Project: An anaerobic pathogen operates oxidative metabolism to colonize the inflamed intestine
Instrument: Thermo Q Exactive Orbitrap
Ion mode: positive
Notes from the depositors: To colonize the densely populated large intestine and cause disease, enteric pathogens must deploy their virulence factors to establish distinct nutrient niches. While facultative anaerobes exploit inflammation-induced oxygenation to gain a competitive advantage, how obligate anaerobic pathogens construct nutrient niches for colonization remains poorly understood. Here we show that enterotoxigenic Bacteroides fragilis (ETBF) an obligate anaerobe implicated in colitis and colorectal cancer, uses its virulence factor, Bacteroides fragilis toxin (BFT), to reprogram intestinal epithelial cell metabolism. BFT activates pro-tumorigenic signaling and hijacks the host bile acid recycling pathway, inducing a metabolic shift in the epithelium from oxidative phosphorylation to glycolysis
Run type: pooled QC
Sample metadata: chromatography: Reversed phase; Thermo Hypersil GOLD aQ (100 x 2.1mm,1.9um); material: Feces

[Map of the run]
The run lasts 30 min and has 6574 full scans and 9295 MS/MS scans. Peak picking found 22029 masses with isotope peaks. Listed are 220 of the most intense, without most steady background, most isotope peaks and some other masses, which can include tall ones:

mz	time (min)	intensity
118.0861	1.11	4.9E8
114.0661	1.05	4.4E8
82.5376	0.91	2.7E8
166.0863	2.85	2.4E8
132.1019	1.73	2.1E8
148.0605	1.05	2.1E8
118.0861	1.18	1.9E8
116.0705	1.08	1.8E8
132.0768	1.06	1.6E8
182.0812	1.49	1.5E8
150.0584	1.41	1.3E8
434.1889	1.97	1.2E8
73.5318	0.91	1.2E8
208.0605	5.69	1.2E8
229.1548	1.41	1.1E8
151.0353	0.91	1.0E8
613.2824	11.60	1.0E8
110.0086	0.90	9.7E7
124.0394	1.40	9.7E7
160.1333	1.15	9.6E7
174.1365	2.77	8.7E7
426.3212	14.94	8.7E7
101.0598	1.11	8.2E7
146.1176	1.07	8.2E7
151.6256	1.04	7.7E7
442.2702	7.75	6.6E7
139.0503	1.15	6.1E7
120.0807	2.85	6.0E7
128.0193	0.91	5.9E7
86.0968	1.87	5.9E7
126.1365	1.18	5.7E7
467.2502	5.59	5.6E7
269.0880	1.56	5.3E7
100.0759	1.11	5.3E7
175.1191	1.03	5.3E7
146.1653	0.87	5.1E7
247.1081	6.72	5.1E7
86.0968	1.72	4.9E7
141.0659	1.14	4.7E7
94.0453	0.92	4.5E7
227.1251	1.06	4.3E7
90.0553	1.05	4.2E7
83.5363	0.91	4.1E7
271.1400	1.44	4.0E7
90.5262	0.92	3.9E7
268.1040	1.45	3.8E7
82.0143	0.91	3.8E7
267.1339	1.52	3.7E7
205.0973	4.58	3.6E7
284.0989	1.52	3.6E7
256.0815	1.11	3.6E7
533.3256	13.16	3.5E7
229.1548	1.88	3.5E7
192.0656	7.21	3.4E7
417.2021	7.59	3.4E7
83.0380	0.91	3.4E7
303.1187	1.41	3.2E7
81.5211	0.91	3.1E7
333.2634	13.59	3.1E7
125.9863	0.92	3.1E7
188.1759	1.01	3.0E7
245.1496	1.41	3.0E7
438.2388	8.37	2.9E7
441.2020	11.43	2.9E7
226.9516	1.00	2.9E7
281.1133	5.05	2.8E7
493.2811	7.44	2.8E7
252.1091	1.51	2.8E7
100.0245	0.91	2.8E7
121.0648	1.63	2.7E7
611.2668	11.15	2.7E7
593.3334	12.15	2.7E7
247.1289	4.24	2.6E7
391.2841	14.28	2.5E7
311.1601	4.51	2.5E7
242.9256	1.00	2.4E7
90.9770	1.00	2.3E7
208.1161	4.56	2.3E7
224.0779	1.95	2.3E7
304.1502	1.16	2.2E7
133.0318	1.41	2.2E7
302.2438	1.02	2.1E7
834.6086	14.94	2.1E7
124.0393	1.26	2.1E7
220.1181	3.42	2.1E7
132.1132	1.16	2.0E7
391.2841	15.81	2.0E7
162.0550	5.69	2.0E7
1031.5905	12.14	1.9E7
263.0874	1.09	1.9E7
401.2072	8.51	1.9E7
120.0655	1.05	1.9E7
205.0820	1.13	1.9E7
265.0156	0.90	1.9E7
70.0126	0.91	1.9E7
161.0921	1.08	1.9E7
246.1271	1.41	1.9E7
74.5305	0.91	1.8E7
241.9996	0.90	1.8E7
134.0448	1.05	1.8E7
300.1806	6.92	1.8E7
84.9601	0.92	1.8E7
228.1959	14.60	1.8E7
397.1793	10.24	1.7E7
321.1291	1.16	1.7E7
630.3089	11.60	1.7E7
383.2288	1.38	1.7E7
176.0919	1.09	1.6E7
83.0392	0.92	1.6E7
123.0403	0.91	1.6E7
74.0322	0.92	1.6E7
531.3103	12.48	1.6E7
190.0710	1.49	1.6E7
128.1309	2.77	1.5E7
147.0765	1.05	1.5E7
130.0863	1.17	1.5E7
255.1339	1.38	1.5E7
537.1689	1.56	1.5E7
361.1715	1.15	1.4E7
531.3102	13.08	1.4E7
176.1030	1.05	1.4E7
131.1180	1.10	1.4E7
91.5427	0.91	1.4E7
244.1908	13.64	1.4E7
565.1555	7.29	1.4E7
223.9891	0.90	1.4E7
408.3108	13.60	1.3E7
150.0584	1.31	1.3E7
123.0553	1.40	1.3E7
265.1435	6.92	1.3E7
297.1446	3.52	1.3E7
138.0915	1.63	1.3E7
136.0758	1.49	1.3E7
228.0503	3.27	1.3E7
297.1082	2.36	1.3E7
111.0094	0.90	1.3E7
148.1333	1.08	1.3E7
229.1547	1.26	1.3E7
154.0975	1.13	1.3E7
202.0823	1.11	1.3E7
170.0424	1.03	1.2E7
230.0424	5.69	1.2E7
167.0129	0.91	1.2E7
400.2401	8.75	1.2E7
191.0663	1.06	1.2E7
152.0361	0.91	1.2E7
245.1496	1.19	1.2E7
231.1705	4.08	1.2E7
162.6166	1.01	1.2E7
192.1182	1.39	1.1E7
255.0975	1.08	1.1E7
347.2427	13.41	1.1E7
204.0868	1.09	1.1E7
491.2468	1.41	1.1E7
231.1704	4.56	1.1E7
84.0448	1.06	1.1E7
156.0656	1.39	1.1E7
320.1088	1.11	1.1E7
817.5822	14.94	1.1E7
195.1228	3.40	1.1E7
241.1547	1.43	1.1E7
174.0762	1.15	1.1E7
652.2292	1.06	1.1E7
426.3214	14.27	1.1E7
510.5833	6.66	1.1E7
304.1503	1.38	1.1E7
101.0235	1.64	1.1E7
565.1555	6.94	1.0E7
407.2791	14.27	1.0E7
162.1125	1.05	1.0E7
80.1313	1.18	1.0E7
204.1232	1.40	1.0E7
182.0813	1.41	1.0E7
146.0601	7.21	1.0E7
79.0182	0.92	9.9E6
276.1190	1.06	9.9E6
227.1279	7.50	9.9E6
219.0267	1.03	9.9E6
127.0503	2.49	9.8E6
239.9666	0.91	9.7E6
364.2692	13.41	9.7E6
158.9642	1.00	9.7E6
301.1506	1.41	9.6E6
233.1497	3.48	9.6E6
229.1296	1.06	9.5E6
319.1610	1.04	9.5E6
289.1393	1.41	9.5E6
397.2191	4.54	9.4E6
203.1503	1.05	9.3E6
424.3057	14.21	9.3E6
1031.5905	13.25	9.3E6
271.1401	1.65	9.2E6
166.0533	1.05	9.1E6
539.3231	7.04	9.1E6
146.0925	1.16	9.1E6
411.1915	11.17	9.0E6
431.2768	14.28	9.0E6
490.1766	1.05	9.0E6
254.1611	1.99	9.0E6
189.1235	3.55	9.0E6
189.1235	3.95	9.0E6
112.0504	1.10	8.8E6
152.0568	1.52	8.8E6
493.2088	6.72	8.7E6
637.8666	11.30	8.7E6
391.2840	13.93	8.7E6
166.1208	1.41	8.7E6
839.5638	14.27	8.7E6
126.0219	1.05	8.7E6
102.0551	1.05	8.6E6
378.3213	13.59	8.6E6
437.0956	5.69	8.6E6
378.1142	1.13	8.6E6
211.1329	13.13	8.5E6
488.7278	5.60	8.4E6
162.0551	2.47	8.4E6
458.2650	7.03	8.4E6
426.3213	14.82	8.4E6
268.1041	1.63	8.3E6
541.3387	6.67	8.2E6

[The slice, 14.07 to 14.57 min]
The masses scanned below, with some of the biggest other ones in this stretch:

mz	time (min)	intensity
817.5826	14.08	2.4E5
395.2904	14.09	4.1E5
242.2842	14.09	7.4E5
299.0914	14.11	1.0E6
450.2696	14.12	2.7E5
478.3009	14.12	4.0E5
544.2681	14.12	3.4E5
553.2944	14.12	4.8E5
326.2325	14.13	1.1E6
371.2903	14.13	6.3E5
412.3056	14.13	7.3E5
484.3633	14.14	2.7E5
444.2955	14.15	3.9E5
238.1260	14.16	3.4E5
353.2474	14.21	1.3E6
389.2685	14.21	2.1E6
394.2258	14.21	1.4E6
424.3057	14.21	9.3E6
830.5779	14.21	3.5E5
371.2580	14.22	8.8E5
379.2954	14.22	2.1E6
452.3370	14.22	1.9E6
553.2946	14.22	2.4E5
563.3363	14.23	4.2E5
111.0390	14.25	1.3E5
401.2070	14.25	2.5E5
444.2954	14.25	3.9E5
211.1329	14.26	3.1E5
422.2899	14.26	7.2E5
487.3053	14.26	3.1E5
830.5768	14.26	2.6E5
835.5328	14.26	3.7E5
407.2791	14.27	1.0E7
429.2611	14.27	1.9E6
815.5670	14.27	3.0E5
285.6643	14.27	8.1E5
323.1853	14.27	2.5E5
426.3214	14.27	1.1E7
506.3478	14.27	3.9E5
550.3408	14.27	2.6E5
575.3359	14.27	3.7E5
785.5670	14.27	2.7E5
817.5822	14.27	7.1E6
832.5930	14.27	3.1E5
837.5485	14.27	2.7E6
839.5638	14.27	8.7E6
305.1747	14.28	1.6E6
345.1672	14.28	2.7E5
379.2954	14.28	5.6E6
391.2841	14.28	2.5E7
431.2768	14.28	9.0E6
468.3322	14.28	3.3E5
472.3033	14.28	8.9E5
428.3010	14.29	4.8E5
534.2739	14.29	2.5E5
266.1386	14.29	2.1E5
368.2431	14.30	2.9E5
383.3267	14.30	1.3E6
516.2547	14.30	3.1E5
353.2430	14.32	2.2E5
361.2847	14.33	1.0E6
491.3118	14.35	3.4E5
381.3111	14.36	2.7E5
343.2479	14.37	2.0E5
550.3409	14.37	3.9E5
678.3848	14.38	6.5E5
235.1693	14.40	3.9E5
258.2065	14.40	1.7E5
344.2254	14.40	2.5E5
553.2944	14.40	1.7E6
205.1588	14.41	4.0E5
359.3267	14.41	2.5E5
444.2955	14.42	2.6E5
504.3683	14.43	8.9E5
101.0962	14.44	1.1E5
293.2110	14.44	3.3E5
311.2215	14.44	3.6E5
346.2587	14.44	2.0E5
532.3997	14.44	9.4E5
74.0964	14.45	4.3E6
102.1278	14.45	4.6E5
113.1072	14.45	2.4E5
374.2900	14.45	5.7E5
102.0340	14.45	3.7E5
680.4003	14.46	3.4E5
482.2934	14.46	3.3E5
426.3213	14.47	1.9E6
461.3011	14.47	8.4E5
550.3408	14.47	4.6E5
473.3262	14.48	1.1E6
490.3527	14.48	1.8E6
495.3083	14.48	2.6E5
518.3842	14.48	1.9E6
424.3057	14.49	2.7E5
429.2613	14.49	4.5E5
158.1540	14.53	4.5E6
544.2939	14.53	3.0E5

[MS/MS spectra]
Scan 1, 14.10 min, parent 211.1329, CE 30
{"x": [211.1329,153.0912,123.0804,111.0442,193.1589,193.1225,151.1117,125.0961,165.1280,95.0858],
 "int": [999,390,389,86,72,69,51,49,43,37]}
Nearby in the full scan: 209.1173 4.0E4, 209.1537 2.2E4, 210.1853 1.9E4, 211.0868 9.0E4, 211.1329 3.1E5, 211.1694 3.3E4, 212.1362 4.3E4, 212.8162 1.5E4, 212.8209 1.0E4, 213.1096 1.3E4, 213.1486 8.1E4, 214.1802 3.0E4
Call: Composition C12H19O3+; not identified further.
Fragment ions:
  211.1329: precursor
  193.1225: C12H17O2+
  165.1280: C11H17O+
  153.0912: C9H13O2+
  151.1117: C10H15O+
  125.0961: C8H13O+
  123.0804: C8H11O+
  111.0442: C6H7O2+
  95.0858: C7H11+

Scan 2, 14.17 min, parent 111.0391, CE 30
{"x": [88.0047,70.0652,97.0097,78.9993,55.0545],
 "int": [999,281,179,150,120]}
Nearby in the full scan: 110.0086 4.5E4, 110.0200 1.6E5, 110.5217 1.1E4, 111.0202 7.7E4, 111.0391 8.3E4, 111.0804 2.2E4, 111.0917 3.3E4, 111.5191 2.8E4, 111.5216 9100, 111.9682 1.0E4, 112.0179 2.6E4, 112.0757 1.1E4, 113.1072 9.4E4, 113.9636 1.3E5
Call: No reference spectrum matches. No formula scored well. The spectrum may be mixed.

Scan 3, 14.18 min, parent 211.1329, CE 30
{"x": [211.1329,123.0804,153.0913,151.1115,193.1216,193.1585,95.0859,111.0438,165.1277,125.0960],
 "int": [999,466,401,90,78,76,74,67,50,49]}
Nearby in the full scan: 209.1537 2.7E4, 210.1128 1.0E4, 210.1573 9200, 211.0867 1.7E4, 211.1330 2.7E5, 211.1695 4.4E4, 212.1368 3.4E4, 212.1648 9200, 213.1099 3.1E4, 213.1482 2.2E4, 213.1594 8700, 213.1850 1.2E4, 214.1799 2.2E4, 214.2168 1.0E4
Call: Composition C12H19O3+; not identified further.
Fragment ions:
  211.1329: precursor
  193.1216: C12H17O2+
  165.1277: C11H17O+
  153.0913: C9H13O2+
  151.1115: C10H15O+
  125.0960: C8H13O+
  123.0804: C8H11O+
  111.0438: C6H7O2+
  95.0859: C7H11+

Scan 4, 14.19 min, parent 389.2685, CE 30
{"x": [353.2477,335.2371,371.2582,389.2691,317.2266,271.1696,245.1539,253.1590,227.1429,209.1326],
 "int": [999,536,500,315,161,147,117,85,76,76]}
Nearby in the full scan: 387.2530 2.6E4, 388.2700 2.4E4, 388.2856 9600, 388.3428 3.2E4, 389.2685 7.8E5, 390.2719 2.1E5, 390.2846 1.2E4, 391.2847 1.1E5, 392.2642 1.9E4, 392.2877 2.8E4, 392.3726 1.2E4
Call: Composition C24H37O4+; not identified further. Likely class: Steroids and steroid derivatives.
Fragment ions:
  389.2691: precursor
  371.2582: C24H35O3+
  353.2477: C24H33O2+
  335.2371: C24H31O+
  317.2266: C24H29+
  271.1696: C18H23O2+
  245.1539: C16H21O2+
  227.1429: C16H19O+
  209.1326: C16H17+

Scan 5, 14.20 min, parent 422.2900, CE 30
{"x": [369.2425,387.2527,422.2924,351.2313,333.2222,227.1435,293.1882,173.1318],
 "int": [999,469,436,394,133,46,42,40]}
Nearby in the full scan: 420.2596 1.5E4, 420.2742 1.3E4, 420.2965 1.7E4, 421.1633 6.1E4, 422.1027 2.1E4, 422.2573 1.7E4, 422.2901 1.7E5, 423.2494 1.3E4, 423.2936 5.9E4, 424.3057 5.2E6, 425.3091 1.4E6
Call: Composition C24H40NO5+; not identified further. Likely class: Steroids and steroid derivatives.
Fragment ions:
  422.2924: precursor
  387.2527: C24H35O4+
  369.2425: C24H33O3+
  351.2313: C24H31O2+
  333.2222: C24H29O+
  227.1435: C16H19O+
  173.1318: C13H17+

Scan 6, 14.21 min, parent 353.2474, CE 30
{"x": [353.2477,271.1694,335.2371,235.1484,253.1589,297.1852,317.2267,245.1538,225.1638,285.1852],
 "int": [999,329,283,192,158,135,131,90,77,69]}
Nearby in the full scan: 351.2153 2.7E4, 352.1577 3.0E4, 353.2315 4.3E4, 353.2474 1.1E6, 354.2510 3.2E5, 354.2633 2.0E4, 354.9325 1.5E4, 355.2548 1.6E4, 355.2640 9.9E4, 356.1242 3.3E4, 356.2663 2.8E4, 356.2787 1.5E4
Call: Appears at about the same time as scan 4, and together they fit one molecule, C24H36O4, as [M+H]+ there and [M+H-2H2O]+ here. The ion is then C24H33O2+.
Fragment ions:
  353.2477: precursor
  335.2371: C24H31O+
  317.2267: C24H29+
  297.1852: C20H25O2+
  285.1852: C19H25O2+
  271.1694: C18H23O2+
  253.1589: C18H21O+
  245.1538: C16H21O2+
  235.1484: C18H19+
  225.1638: C17H21+

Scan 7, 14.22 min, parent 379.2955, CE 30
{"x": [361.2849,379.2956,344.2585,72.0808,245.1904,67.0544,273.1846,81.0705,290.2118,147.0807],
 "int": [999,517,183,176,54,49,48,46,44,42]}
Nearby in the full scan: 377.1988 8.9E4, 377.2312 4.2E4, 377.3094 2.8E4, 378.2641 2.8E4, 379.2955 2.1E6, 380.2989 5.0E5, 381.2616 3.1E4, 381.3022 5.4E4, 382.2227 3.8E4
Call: Ion C22H39N2O3+, likely [M+H]+ of C22H38N2O3; structure open.
Fragment ions:
  379.2956: precursor
  361.2849: C22H37N2O2+
  344.2585: C22H34NO2+
  290.2118: C18H28NO2+
  245.1904: C17H25O+
  147.0807: C10H11O+
  81.0705: C6H9+
  72.0808: C4H10N+
  67.0544: C5H7+

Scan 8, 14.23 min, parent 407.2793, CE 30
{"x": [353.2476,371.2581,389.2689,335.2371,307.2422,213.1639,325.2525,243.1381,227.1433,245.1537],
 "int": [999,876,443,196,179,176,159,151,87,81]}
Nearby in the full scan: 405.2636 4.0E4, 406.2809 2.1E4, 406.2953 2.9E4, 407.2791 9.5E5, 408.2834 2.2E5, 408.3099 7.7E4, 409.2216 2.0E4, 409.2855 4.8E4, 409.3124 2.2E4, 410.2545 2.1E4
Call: Putatively 3-alpha-7-beta-12-keto (C24H38O5, [M+H]+): CC(CCC(=O)O)C1CCC2C3C(O)CC4CC(O)CCC4(C)C3CC(=O)C12C.
Fragment ions:
  389.2689: C24H37O4+
  371.2581: C24H35O3+
  353.2476: C24H33O2+
  335.2371: C24H31O+
  325.2525: C23H33O+
  307.2422: C23H31+
  245.1537: C16H21O2+
  213.1639: C16H21+

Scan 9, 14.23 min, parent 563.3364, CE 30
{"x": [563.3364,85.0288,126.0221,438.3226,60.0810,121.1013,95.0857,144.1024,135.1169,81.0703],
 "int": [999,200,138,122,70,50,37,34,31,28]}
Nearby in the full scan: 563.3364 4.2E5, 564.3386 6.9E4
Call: Ion C27H51N2O8S+, likely [M+H]+ of C27H50N2O8S; structure open.
Chance of each structure for C27H50N2O8S [M+H]+:
  C[N+](C)(C)CC(CC(=O)[O-])OC(=O)CCCCCCCC=CCCCCCCCC(=O)NCCS(=O)(=O)O (in silico) 19%
  other 81%
Fragment ions:
  563.3364: precursor
  438.3226: C25H44NO5+
  144.1024: C7H14NO2+
  135.1169: C10H15+
  126.0221: C2H8NO3S+
  121.1013: C9H13+
  95.0857: C7H11+
  85.0288: C4H5O2+
  81.0703: C6H9+
  60.0810: C3H10N+

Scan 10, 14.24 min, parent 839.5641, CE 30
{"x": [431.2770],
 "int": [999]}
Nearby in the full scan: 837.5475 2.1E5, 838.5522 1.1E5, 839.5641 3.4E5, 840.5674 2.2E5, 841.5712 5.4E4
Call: Composition C48H80NaO10+; not identified further. Likely class: Steroids and steroid derivatives.
Fragment ions:
  431.2770: C24H40NaO5+

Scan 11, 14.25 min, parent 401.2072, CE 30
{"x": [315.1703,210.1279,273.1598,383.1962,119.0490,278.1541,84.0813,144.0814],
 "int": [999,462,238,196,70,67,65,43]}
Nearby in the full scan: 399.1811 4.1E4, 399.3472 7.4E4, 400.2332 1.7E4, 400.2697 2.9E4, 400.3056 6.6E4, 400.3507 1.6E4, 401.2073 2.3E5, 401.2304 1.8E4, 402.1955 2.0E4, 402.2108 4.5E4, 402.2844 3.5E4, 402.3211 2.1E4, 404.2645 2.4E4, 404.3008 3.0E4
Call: Tentative composition C22H29N2O5+.
Fragment ions:
  383.1962: C22H27N2O4+
  315.1703: C18H23N2O3+
  278.1541: C19H20NO+
  273.1598: C16H21N2O2+
  210.1279: C15H16N+
  144.0814: C10H10N+
  119.0490: C8H7O+
  84.0813: C5H10N+

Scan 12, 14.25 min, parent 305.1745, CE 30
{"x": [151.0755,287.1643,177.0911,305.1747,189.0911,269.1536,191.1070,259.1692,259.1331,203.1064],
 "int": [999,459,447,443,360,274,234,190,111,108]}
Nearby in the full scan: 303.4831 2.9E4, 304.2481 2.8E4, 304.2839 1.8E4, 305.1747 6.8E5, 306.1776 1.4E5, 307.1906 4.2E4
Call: Composition C18H25O4+; not identified further. Likely class: Benzopyrans.
Fragment ions:
  305.1747: precursor
  287.1643: C18H23O3+
  269.1536: C18H21O2+
  259.1692: C17H23O2+
  259.1331: C16H19O3+
  203.1064: C13H15O2+
  191.1070: C12H15O2+
  189.0911: C12H13O2+
  177.0911: C11H13O2+
  151.0755: C9H11O2+

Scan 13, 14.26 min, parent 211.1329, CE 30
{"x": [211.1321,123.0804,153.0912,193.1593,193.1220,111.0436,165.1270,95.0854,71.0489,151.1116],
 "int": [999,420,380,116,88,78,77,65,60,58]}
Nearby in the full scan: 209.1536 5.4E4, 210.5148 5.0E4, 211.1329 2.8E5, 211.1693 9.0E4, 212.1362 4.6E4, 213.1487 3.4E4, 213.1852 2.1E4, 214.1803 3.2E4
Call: Ion C12H19O3+, likely [M+H]+ of C12H18O3; structure open.
Fragment ions:
  211.1321: precursor
  193.1220: C12H17O2+
  165.1270: C11H17O+
  153.0912: C9H13O2+
  151.1116: C10H15O+
  123.0804: C8H11O+
  111.0436: C6H7O2+
  95.0854: C7H11+
  71.0489: C4H7O+

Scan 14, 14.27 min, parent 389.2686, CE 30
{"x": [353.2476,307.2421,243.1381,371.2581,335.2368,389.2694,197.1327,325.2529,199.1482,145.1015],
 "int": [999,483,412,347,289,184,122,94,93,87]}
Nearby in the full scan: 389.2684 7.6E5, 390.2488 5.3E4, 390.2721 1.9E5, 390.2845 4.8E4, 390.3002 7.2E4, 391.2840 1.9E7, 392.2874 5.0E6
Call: Composition C24H37O4+; not identified further. Likely class: Steroids and steroid derivatives.
Fragment ions:
  389.2694: precursor
  371.2581: C24H35O3+
  353.2476: C24H33O2+
  335.2368: C24H31O+
  325.2529: C23H33O+
  307.2421: C23H31+
  243.1381: C16H19O2+
  199.1482: C15H19+
  197.1327: C15H17+
  145.1015: C11H13+

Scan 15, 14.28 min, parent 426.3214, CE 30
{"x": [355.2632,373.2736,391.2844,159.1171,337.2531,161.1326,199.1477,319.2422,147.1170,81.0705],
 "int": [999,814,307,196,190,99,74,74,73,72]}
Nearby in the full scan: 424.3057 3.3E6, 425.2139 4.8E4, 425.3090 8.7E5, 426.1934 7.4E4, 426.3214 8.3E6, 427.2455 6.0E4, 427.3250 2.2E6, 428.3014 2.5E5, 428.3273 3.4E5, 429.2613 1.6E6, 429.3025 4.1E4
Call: [M+NH4]+ of C24H40O5, probably Muricholic acid, CC(CCC(=O)O)C1CCC2C3C(O)C(O)C4CC(O)CCC4(C)C3CCC12C. Likely class: Steroids and steroid derivatives.
Chance of each structure for C24H40O5 [M+NH4]+:
  Muricholic acid, CC(CCC(=O)O)C1CCC2C3C(O)C(O)C4CC(O)CCC4(C)C3CCC12C 72%
  CC(CCC(=O)O)C1CCC2C3C(O)CC4CC(O)CCC4(C)C3C(O)CC12C 5%
  other 23%
Fragment ions:
  391.2844: C24H39O4+
  373.2736: C24H37O3+
  355.2632: C24H35O2+
  337.2531: C24H33O+
  199.1477: C15H19+
  161.1326: C12H17+
  159.1171: C12H15+
  147.1170: C11H15+
  81.0705: C6H9+

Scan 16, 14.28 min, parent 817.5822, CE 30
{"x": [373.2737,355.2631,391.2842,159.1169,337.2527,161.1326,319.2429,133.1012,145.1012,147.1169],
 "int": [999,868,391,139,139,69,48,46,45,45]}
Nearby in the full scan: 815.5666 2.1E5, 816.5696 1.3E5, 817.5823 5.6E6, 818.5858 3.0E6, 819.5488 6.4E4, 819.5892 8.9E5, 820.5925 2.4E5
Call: Elutes with scan 15, and together they fit one molecule, C24H40O5, as [M+NH4]+ there and [2M+H]+ here. The ion is then C48H81O10+.
Fragment ions:
  391.2842: C24H39O4+
  373.2737: C24H37O3+
  355.2631: C24H35O2+
  337.2527: C24H33O+
  319.2429: C24H31+
  161.1326: C12H17+
  159.1169: C12H15+
  147.1169: C11H15+
  145.1012: C11H13+
  133.1012: C10H13+

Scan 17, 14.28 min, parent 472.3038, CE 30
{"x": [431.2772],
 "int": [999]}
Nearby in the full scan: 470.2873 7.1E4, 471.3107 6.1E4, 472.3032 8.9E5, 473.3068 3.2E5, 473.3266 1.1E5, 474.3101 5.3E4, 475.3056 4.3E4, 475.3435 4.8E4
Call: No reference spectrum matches. Ranked ion formulas (unconfirmed): C21H47NO8P+ 0.57.

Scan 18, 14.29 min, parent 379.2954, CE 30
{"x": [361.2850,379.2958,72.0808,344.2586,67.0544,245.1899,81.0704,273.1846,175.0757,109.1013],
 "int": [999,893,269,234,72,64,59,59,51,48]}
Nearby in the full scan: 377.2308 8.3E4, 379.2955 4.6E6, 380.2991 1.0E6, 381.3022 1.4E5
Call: Ion C22H39N2O3+, likely [M+H]+ of C22H38N2O3; structure open.
Fragment ions:
  379.2958: precursor
  361.2850: C22H37N2O2+
  344.2586: C22H34NO2+
  245.1899: C17H25O+
  175.0757: C11H11O2+
  109.1013: C8H13+
  81.0704: C6H9+
  72.0808: C4H10N+
  67.0544: C5H7+

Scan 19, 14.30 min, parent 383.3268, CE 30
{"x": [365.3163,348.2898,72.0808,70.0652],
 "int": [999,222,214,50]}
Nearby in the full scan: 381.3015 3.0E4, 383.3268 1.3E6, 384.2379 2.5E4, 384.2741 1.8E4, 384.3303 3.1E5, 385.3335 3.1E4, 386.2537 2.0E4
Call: Ion C22H43N2O3+, likely [M+H]+ of C22H42N2O3; structure open.
Fragment ions:
  365.3163: C22H41N2O2+
  348.2898: C22H38NO2+
  72.0808: C4H10N+
  70.0652: C4H8N+

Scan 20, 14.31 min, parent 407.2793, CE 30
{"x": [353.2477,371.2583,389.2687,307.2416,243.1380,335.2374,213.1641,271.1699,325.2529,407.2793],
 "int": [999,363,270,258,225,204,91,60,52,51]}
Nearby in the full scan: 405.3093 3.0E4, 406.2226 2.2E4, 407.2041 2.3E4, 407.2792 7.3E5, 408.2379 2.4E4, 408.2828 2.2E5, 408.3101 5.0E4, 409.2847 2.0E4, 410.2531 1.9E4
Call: C24H38O5, seen as [M+H]+. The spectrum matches 3-alpha-7-beta-12-keto, CC(CCC(=O)O)C1CCC2C3C(O)CC4CC(O)CCC4(C)C3CC(=O)C12C (MSI level 2).
Fragment ions:
  407.2793: precursor
  389.2687: C24H37O4+
  371.2583: C24H35O3+
  353.2477: C24H33O2+
  335.2374: C24H31O+
  325.2529: C23H33O+
  307.2416: C23H31+
  213.1641: C16H21+

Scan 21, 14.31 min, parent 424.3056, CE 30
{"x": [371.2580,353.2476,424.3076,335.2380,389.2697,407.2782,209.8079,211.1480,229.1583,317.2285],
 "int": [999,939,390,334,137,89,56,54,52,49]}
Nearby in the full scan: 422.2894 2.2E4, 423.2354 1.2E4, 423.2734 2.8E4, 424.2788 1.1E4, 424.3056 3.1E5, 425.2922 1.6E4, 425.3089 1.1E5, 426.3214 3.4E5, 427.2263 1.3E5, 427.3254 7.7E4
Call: Likely 3-Dehydrocholic acid, CC(CCC(=O)O)C1CCC2C3C(O)CC4CC(=O)CCC4(C)C3CC(O)C12C or a close isomer (C24H38O5, [M+NH4]+). Likely class: Steroids and steroid derivatives.
Chance of each structure for C24H38O5 [M+NH4]+:
  3-Dehydrocholic acid, CC(CCC(=O)O)C1CCC2C3C(O)CC4CC(=O)CCC4(C)C3CC(O)C12C 48%
  other 52%
Fragment ions:
  424.3076: precursor
  389.2697: C24H37O4+
  371.2580: C24H35O3+
  353.2476: C24H33O2+
  335.2380: C24H31O+
  229.1583: C16H21O+
  211.1480: C16H19+

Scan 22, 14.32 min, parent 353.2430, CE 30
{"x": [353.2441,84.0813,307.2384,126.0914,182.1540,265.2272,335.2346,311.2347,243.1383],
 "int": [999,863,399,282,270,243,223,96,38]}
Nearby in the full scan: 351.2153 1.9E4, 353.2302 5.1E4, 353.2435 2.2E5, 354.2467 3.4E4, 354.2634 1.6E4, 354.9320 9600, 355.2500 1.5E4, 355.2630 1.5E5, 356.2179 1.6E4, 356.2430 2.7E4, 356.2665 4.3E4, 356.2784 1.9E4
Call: Formula only (level 4): ion C19H33N2O4+; adduct uncertain.
Fragment ions:
  353.2441: precursor
  307.2384: C18H31N2O2+
  265.2272: C16H29N2O+
  243.1383: C16H19O2+
  182.1540: C11H20NO+
  126.0914: C7H12NO+
  84.0813: C5H10N+

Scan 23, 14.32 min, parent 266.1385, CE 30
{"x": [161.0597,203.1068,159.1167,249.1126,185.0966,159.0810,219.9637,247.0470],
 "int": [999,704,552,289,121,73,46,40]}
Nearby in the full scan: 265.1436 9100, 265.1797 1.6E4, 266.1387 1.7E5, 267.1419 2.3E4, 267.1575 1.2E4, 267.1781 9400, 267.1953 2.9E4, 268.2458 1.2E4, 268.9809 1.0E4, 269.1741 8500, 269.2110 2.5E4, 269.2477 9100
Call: Ion C14H20NO4+, likely [M+NH4]+ of C14H16O4; structure open.
Fragment ions:
  249.1126: C14H17O4+
  203.1068: C13H15O2+
  185.0966: C13H13O+
  161.0597: C10H9O2+
  159.1167: C12H15+
  159.0810: C11H11O+

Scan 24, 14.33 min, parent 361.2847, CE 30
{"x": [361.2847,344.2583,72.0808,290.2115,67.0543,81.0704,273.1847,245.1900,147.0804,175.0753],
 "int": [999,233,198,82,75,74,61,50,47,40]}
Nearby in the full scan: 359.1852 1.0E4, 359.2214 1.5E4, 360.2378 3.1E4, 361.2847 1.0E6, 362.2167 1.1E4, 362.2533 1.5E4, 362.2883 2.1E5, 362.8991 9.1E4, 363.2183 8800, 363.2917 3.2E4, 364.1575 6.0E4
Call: Composition C22H37N2O2+; not identified further.
Fragment ions:
  361.2847: precursor
  344.2583: C22H34NO2+
  290.2115: C18H28NO2+
  273.1847: C18H25O2+
  245.1900: C17H25O+
  175.0753: C11H11O2+
  147.0804: C10H11O+
  81.0704: C6H9+
  72.0808: C4H10N+
  67.0543: C5H7+

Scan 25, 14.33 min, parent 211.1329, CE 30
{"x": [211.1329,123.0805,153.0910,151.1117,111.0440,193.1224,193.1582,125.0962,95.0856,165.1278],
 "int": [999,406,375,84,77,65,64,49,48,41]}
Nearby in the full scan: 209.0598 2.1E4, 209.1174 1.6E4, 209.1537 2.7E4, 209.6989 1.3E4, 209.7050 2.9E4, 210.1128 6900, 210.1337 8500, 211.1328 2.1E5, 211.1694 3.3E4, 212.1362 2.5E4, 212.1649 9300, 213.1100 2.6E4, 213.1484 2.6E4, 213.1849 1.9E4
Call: Composition C12H19O3+; not identified further.
Fragment ions:
  211.1329: precursor
  193.1224: C12H17O2+
  165.1278: C11H17O+
  153.0910: C9H13O2+
  151.1117: C10H15O+
  125.0962: C8H13O+
  123.0805: C8H11O+
  111.0440: C6H7O2+
  95.0856: C7H11+

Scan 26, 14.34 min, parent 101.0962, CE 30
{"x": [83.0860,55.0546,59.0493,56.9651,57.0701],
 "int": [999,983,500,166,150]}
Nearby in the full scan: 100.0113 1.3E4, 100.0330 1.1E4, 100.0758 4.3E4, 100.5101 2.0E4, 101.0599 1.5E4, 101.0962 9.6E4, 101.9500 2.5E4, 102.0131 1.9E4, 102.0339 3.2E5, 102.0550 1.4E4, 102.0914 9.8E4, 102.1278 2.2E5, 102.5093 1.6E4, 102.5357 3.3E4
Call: Ion C6H13O+, likely [M+H]+ of C6H12O; structure open.
Fragment ions:
  83.0860: C6H11+
  59.0493: C3H7O+
  57.0701: C4H9+
  55.0546: C4H7+

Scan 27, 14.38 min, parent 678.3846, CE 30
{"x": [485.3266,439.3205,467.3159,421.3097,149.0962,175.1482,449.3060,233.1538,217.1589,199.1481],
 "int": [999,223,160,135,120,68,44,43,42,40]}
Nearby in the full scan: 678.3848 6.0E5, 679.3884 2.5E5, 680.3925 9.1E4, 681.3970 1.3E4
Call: Ion C36H56NO11+, likely [M+NH4]+ of C36H52O11; structure open.
Fragment ions:
  485.3266: C30H45O5+
  467.3159: C30H43O4+
  449.3060: C30H41O3+
  439.3205: C29H43O3+
  421.3097: C29H41O2+
  233.1538: C15H21O2+
  217.1589: C15H21O+
  199.1481: C15H19+
  175.1482: C13H19+
  149.0962: C10H13O+

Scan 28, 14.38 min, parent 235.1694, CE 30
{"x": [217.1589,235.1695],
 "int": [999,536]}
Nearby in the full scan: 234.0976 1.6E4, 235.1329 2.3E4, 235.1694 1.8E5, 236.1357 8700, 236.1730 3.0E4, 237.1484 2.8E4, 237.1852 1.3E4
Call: Composition C15H23O2+; not identified further.
Fragment ions:
  235.1695: precursor
  217.1589: C15H21O+

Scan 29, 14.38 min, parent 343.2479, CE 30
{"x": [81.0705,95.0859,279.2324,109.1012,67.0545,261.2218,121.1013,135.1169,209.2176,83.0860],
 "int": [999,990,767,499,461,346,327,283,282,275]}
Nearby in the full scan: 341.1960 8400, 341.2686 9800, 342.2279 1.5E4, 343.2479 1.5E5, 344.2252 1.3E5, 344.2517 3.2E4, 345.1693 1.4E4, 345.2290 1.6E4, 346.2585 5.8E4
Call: Composition C19H35O5+; not identified further.
Fragment ions:
  279.2324: C18H31O2+
  261.2218: C18H29O+
  135.1169: C10H15+
  121.1013: C9H13+
  109.1012: C8H13+
  95.0859: C7H11+
  83.0860: C6H11+
  81.0705: C6H9+
  67.0545: C5H7+

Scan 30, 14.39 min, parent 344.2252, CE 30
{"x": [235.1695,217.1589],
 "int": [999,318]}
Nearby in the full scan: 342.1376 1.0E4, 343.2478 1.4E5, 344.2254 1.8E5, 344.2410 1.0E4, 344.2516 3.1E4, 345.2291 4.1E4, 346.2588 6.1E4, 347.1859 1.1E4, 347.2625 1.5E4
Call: Level 4: C18H33NO3S | [M+H]+.
Fragment ions:
  235.1695: C15H23O2+
  217.1589: C15H21O+

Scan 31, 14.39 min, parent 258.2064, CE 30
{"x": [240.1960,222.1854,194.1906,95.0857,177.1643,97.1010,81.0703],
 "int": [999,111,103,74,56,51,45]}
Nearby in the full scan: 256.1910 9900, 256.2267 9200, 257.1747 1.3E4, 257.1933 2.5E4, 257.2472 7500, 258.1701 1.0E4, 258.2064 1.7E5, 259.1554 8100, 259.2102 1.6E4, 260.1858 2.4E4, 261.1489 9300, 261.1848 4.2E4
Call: Ion C14H28NO3+, likely [M+H]+ of C14H27NO3; structure open. Likely class: Fatty Acyls.
Chance of each structure for C14H27NO3 [M+H]+:
  14-amino-14-oxotetradecanoic acid, NC(=O)CCCCCCCCCCCCC(=O)O (in silico) 12%
  14-amino-7-oxotetradecanoic acid, NCCCCCCCC(=O)CCCCCC(=O)O 6%
  other 82%
Fragment ions:
  240.1960: C14H26NO2+
  222.1854: C14H24NO+
  194.1906: C13H24N+
  177.1643: C13H21+
  97.1010: C7H13+
  95.0857: C7H11+
  81.0703: C6H9+

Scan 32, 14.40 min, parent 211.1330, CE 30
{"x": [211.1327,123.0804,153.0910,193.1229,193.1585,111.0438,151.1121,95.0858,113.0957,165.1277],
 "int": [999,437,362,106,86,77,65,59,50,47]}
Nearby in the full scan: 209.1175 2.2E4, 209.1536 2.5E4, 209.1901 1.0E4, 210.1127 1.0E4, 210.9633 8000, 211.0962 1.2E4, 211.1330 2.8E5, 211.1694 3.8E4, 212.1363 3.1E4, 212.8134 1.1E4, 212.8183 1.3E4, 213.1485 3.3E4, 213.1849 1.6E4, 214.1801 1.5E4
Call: Composition C12H19O3+; not identified further.
Fragment ions:
  211.1327: precursor
  193.1229: C12H17O2+
  165.1277: C11H17O+
  153.0910: C9H13O2+
  151.1121: C10H15O+
  123.0804: C8H11O+
  113.0957: C7H13O+
  111.0438: C6H7O2+
  95.0858: C7H11+

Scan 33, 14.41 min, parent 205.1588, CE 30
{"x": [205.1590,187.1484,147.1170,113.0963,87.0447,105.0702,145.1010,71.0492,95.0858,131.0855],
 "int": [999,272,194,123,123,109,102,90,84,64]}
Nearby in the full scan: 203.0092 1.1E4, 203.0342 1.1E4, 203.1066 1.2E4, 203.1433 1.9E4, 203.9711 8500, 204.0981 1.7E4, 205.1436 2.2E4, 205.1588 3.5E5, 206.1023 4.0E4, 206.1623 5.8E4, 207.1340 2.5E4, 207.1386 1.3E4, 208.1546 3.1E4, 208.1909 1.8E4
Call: Composition C14H21O+; not identified further.
Fragment ions:
  205.1590: precursor
  187.1484: C14H19+
  147.1170: C11H15+
  145.1010: C11H13+
  131.0855: C10H11+
  113.0963: C7H13O+
  105.0702: C8H9+
  95.0858: C7H11+
  71.0492: C4H7O+

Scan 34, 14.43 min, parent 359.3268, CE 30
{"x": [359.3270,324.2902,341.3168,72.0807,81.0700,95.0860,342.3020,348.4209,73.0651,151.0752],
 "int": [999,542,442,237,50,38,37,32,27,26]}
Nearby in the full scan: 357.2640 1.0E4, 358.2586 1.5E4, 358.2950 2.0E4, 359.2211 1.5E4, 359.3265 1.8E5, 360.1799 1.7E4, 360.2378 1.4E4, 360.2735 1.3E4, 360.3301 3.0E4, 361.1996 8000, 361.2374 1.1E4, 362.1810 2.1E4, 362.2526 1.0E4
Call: Ion C20H43N2O3+, likely [M+H]+ of C20H42N2O3; structure open.
Chance of each structure for C20H42N2O3 [M+H]+:
  NCCCCNC(=O)CCCCCCCCC(O)CCCCCCO (in silico) 7%
  NCCCCNC(=O)CCCCCCCC(O)CCCCCCCO (in silico) 6%
  other 87%
Fragment ions:
  359.3270: precursor
  341.3168: C20H41N2O2+
  324.2902: C20H38NO2+
  151.0752: C9H11O2+
  95.0860: C7H11+
  81.0700: C6H9+
  73.0651: C4H9O+
  72.0807: C4H10N+

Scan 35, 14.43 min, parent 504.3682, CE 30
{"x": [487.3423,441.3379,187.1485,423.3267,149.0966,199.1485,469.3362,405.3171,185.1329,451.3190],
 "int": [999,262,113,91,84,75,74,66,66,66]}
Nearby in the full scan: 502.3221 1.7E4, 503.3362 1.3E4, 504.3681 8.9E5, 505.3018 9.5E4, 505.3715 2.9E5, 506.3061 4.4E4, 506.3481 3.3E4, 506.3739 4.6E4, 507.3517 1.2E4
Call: Ion C30H50NO5+, likely [M+NH4]+ of C30H46O5; structure open.
Fragment ions:
  487.3423: C30H47O5+
  441.3379: C29H45O3+
  423.3267: C29H43O2+
  199.1485: C15H19+
  187.1485: C14H19+
  185.1329: C14H17+
  149.0966: C10H13O+

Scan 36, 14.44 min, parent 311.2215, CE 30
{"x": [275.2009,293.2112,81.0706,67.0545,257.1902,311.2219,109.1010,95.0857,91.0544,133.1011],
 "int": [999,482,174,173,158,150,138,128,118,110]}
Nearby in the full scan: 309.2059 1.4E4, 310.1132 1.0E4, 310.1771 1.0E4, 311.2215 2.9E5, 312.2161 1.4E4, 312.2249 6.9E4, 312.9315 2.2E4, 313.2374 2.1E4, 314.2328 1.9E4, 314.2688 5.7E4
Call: Composition C18H31O4+; not identified further. Likely class: Fatty Acyls.
Fragment ions:
  311.2219: precursor
  293.2112: C18H29O3+
  275.2009: C18H27O2+
  257.1902: C18H25O+
  133.1011: C10H13+
  109.1010: C8H13+
  95.0857: C7H11+
  91.0544: C7H7+
  81.0706: C6H9+
  67.0545: C5H7+

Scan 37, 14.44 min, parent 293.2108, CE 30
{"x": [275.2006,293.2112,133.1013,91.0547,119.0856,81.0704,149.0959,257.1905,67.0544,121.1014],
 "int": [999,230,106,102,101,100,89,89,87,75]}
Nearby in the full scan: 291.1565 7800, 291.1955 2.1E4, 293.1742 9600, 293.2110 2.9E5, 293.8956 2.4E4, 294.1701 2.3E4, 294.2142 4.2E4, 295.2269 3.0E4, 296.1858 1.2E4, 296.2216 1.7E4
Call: Appears at about the same time as scan 36, whose fragments include this mass, so it may be a piece broken off in the ion source. Going by this scan only: Composition C18H29O3+; not identified further.
Fragment ions:
  293.2112: precursor
  275.2006: C18H27O2+
  257.1905: C18H25O+
  149.0959: C10H13O+
  133.1013: C10H13+
  121.1014: C9H13+
  119.0856: C9H11+
  91.0547: C7H7+
  81.0704: C6H9+
  67.0544: C5H7+

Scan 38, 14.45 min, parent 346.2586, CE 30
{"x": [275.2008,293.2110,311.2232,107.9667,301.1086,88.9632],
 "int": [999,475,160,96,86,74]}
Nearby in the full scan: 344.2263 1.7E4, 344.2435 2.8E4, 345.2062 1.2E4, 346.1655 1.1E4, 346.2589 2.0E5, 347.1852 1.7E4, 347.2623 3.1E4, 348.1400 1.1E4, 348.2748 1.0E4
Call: Ion C18H36NO5+, likely [M+NH4]+ of C18H32O5; structure open.
Chance of each structure for C18H32O5 [M+NH4]+:
  9-epi-9-F1t-PhytoP, CCC1C(O)CC(O)C1C=CC(O)CCCCCCCC(=O)O 6%
  16-epi-16-F1t-PhytoP, CCC(O)C=CC1C(O)CC(O)C1CCCCCCCC(=O)O 4%
  13-F1t-PhytoP, CCCCCC(O)C=CC1C(O)CC(O)C1CCCCC(=O)O 4%
  other 86%
Fragment ions:
  293.2110: C18H29O3+
  275.2008: C18H27O2+

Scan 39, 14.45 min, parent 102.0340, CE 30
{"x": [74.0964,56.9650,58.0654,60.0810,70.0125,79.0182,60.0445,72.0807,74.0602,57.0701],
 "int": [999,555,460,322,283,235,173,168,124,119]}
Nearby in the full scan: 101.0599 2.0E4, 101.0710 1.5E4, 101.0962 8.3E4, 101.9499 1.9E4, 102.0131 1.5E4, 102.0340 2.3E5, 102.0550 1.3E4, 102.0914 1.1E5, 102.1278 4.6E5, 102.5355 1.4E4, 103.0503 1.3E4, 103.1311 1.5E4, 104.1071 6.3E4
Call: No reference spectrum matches. No formula scored well. The spectrum may be mixed.

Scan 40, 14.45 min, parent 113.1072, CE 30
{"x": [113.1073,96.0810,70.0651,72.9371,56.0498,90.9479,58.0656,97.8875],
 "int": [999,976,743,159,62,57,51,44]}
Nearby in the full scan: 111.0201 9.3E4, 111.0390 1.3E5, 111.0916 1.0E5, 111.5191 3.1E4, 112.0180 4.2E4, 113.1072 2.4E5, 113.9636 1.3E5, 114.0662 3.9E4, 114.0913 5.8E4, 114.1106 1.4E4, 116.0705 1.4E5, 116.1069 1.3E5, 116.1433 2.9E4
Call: Composition C6H13N2+; not identified further.
Fragment ions:
  113.1073: precursor
  96.0810: C6H10N+
  70.0651: C4H8N+
  58.0656: C3H8N+
  56.0498: C3H6N+

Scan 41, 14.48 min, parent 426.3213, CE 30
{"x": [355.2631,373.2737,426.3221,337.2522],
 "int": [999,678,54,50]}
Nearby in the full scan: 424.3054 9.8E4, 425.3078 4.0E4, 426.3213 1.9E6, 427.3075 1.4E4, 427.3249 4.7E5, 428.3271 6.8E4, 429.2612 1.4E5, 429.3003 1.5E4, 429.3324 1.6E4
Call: cholic acid, C24H40O5, [M+NH4]+, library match (level 2). SMILES C1(O)CC2CC(O)CCC2(C)C2CC(O)C3(C)C(C(C)CCC(=O)O)CCC3C12.
Fragment ions:
  426.3221: precursor
  373.2737: C24H37O3+
  355.2631: C24H35O2+
  337.2522: C24H33O+

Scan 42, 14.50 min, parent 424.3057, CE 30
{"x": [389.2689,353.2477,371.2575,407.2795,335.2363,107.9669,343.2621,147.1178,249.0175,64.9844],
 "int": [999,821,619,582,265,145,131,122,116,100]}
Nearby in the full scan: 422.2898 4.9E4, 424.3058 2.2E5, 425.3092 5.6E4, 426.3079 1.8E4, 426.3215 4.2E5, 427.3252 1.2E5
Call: Ion C24H42NO5+, likely [M+NH4]+ of C24H38O5; structure open.
Chance of each structure for C24H38O5 [M+NH4]+:
  3-alpha-7-beta-12-keto, CC(CCC(=O)O)C1CCC2C3C(O)CC4CC(O)CCC4(C)C3CC(=O)C12C 9%
  3alpha,12beta-Dihydroxy-11-oxo-5beta-cholan-24-oic Acid, CC(CCC(=O)O)C1CCC2C3CCC4CC(O)CCC4(C)C3C(=O)C(O)C12C 9%
  CC1CC(=O)C(C)(CCC(=O)O)C2CCC3(C)C(C(C)CCC(=O)O)CCC3C12 5%
  CC(CCC(=O)O)C1CCC2C3C(O)C(=O)C4CC(O)CCC4(C)C3CCC12C 4%
  2beta,3beta-Dihydroxy-6-oxo-5alpha-cholan-24-oic Acid, CC(CCC(=O)O)C1CCC2C3CC(=O)C4CC(O)C(O)CC4(C)C3CCC12C 3%
  other 70%
Fragment ions:
  407.2795: C24H39O5+
  389.2689: C24H37O4+
  371.2575: C24H35O3+
  353.2477: C24H33O2+
  335.2363: C24H31O+
  147.1178: C11H15+

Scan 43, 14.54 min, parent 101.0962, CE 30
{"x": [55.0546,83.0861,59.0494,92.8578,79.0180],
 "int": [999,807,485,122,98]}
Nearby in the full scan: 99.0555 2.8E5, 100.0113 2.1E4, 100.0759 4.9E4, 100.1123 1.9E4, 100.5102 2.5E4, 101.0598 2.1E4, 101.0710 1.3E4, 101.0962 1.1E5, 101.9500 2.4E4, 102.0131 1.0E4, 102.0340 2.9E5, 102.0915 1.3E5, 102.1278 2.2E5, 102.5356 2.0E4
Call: Ion C6H13O+, likely [M+H]+ of C6H12O; structure open.
Fragment ions:
  83.0861: C6H11+
  59.0494: C3H7O+
  55.0546: C4H7+

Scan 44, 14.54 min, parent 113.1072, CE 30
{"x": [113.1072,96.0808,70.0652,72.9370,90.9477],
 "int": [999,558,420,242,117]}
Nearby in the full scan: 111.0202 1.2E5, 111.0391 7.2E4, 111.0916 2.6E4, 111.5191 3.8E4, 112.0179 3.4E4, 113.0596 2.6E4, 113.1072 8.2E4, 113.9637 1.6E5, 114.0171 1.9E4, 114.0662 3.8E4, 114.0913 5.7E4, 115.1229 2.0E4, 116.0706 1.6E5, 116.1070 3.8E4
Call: Composition C6H13N2+; not identified further.
Fragment ions:
  113.1072: precursor
  96.0808: C6H10N+
  70.0652: C4H8N+

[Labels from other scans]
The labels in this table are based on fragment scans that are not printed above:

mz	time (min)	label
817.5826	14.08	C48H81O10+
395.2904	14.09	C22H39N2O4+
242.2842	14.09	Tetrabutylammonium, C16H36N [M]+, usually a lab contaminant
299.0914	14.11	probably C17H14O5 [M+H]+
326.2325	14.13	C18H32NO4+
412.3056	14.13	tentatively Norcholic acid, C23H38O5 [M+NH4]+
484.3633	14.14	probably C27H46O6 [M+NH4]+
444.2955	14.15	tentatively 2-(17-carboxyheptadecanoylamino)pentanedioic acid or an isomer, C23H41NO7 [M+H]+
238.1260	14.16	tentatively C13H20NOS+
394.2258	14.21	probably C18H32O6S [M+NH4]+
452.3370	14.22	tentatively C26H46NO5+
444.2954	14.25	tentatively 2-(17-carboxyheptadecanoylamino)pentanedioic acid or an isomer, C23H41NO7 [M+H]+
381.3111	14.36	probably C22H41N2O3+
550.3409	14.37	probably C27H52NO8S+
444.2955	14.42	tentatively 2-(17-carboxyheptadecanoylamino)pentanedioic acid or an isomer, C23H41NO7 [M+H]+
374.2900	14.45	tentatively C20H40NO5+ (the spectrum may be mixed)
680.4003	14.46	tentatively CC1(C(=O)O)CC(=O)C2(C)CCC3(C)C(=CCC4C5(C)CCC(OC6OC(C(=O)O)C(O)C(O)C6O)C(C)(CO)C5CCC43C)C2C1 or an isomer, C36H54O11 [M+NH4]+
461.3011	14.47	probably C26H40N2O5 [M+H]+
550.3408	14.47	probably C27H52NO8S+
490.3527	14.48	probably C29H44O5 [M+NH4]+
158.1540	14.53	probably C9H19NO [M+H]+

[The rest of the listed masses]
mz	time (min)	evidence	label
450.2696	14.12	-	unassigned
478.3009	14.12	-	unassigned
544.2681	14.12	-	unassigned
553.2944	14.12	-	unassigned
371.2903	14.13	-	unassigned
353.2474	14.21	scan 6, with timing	C24H33O2+, probably an in-source fragment of the molecule that gives 424.3057 (likely 3-Dehydrocholic acid or an isomer)
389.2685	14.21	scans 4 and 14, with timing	probably [M+H-H2O]+ of the molecule that gives 424.3057 (likely 3-Dehydrocholic acid or an isomer)
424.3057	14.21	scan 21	likely 3-Dehydrocholic acid or an isomer, C24H38O5 [M+NH4]+
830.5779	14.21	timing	probably [2M+NH4]+ of the molecule that gives 424.3057 (likely 3-Dehydrocholic acid or an isomer)
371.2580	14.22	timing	probably [M+H-2H2O]+ of the molecule that gives 424.3057 (likely 3-Dehydrocholic acid or an isomer)
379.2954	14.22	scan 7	probably C22H38N2O3 [M+H]+
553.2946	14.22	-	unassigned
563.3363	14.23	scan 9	probably C27H50N2O8S [M+H]+
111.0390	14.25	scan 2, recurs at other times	unassigned (perhaps background, or a peak's tail)
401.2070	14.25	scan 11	tentatively C22H29N2O5+
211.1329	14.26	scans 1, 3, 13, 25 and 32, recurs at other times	probably C12H18O3 [M+H]+ (perhaps background, or a peak's tail)
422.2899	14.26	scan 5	C24H40NO5+
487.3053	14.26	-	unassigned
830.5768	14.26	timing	probably [2M+NH4]+ of the molecule that gives 407.2791 (putatively 3-alpha-7-beta-12-keto)
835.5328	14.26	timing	probably [2M+Na]+ of the molecule that gives 407.2791 (putatively 3-alpha-7-beta-12-keto)
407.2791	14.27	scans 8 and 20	putatively 3-alpha-7-beta-12-keto, C24H38O5 [M+H]+
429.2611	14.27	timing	probably [M+Na]+ of the molecule that gives 407.2791 (putatively 3-alpha-7-beta-12-keto)
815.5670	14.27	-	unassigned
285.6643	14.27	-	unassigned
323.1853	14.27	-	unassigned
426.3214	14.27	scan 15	likely Muricholic acid, C24H40O5 [M+NH4]+
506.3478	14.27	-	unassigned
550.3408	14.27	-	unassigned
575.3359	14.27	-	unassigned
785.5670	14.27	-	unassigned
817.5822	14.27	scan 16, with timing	probably [2M+H]+ of the molecule that gives 426.3214 (likely Muricholic acid)
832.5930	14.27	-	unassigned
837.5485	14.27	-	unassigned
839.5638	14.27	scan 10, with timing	probably [2M+Na]+ of the molecule that gives 426.3214 (likely Muricholic acid)
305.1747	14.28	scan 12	C18H25O4+
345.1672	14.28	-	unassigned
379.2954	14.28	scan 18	probably C22H38N2O3 [M+H]+
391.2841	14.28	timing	probably [M+H-H2O]+ of the molecule that gives 426.3214 (likely Muricholic acid)
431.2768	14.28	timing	probably [M+Na]+ of the molecule that gives 426.3214 (likely Muricholic acid)
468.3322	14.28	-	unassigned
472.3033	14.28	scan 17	unassigned
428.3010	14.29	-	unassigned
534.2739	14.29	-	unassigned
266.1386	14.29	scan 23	probably C14H16O4 [M+NH4]+
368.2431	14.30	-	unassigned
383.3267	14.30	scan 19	probably C22H42N2O3 [M+H]+
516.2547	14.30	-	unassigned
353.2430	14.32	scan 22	C19H33N2O4+
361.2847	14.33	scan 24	C22H37N2O2+
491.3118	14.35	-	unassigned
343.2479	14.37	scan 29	C19H35O5+
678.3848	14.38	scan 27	probably C36H52O11 [M+NH4]+
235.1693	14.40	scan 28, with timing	C15H23O2+, probably an in-source fragment of the molecule that gives 344.2254 (C18H33NO3S)
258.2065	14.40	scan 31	probably C14H27NO3 [M+H]+
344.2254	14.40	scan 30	probably C18H33NO3S [M+H]+
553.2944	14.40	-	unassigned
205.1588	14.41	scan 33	C14H21O+
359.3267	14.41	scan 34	probably C20H42N2O3 [M+H]+
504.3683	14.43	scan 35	probably C30H46O5 [M+NH4]+
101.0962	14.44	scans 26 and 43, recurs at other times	probably C6H12O [M+H]+ (perhaps background, or a peak's tail)
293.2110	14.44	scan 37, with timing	probably [M+H-2H2O]+ of the molecule that gives 346.2587 (C18H32O5)
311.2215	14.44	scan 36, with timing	probably [M+H-H2O]+ of the molecule that gives 346.2587 (C18H32O5)
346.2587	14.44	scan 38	probably C18H32O5 [M+NH4]+
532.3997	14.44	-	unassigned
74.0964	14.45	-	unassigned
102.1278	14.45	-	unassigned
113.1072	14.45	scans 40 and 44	C6H13N2+
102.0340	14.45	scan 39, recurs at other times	unassigned (perhaps background, or a peak's tail)
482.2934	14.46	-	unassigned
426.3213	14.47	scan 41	putatively cholic acid, C24H40O5 [M+NH4]+
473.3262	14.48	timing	probably [M+H]+ of the molecule that gives 490.3527 (C29H44O5)
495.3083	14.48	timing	probably [M+Na]+ of the molecule that gives 490.3527 (C29H44O5)
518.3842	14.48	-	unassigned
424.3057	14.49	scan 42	probably C24H38O5 [M+NH4]+
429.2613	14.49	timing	probably [M+Na]+ of the molecule that gives 424.3057 (C24H38O5)
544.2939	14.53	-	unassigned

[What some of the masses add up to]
- At 14.21 min, 5 masses probably come from one molecule, likely 3-Dehydrocholic acid or an isomer (C24H38O5): 424.3057 [M+NH4]+, 389.2685 [M+H-H2O]+, 371.2580 [M+H-2H2O]+, 830.5779 [2M+NH4]+ and 353.2474 fragment.
- At 14.27 min, 4 masses probably come from one molecule, putatively 3-alpha-7-beta-12-keto (C24H38O5): 407.2791 [M+H]+, 429.2611 [M+Na]+, 835.5328 [2M+Na]+ and 830.5768 [2M+NH4]+.
- At 14.27 min, 5 masses probably come from one molecule, likely Muricholic acid (C24H40O5): 426.3214 [M+NH4]+, 431.2768 [M+Na]+, 391.2841 [M+H-H2O]+, 817.5822 [2M+H]+ and 839.5638 [2M+Na]+.
- At 14.40 min, 2 masses probably come from one molecule, C18H33NO3S: 344.2254 [M+H]+ and 235.1693 fragment.
- At 14.44 min, 3 masses probably come from one molecule, C18H32O5: 346.2587 [M+NH4]+, 311.2215 [M+H-H2O]+ and 293.2110 [M+H-2H2O]+.
- At 14.48 min, 3 masses probably come from one molecule, C29H44O5: 490.3527 [M+NH4]+, 473.3262 [M+H]+ and 495.3083 [M+Na]+.
- At 14.49 min, 2 masses probably come from one molecule, C24H38O5: 424.3057 [M+NH4]+ and 429.2613 [M+Na]+.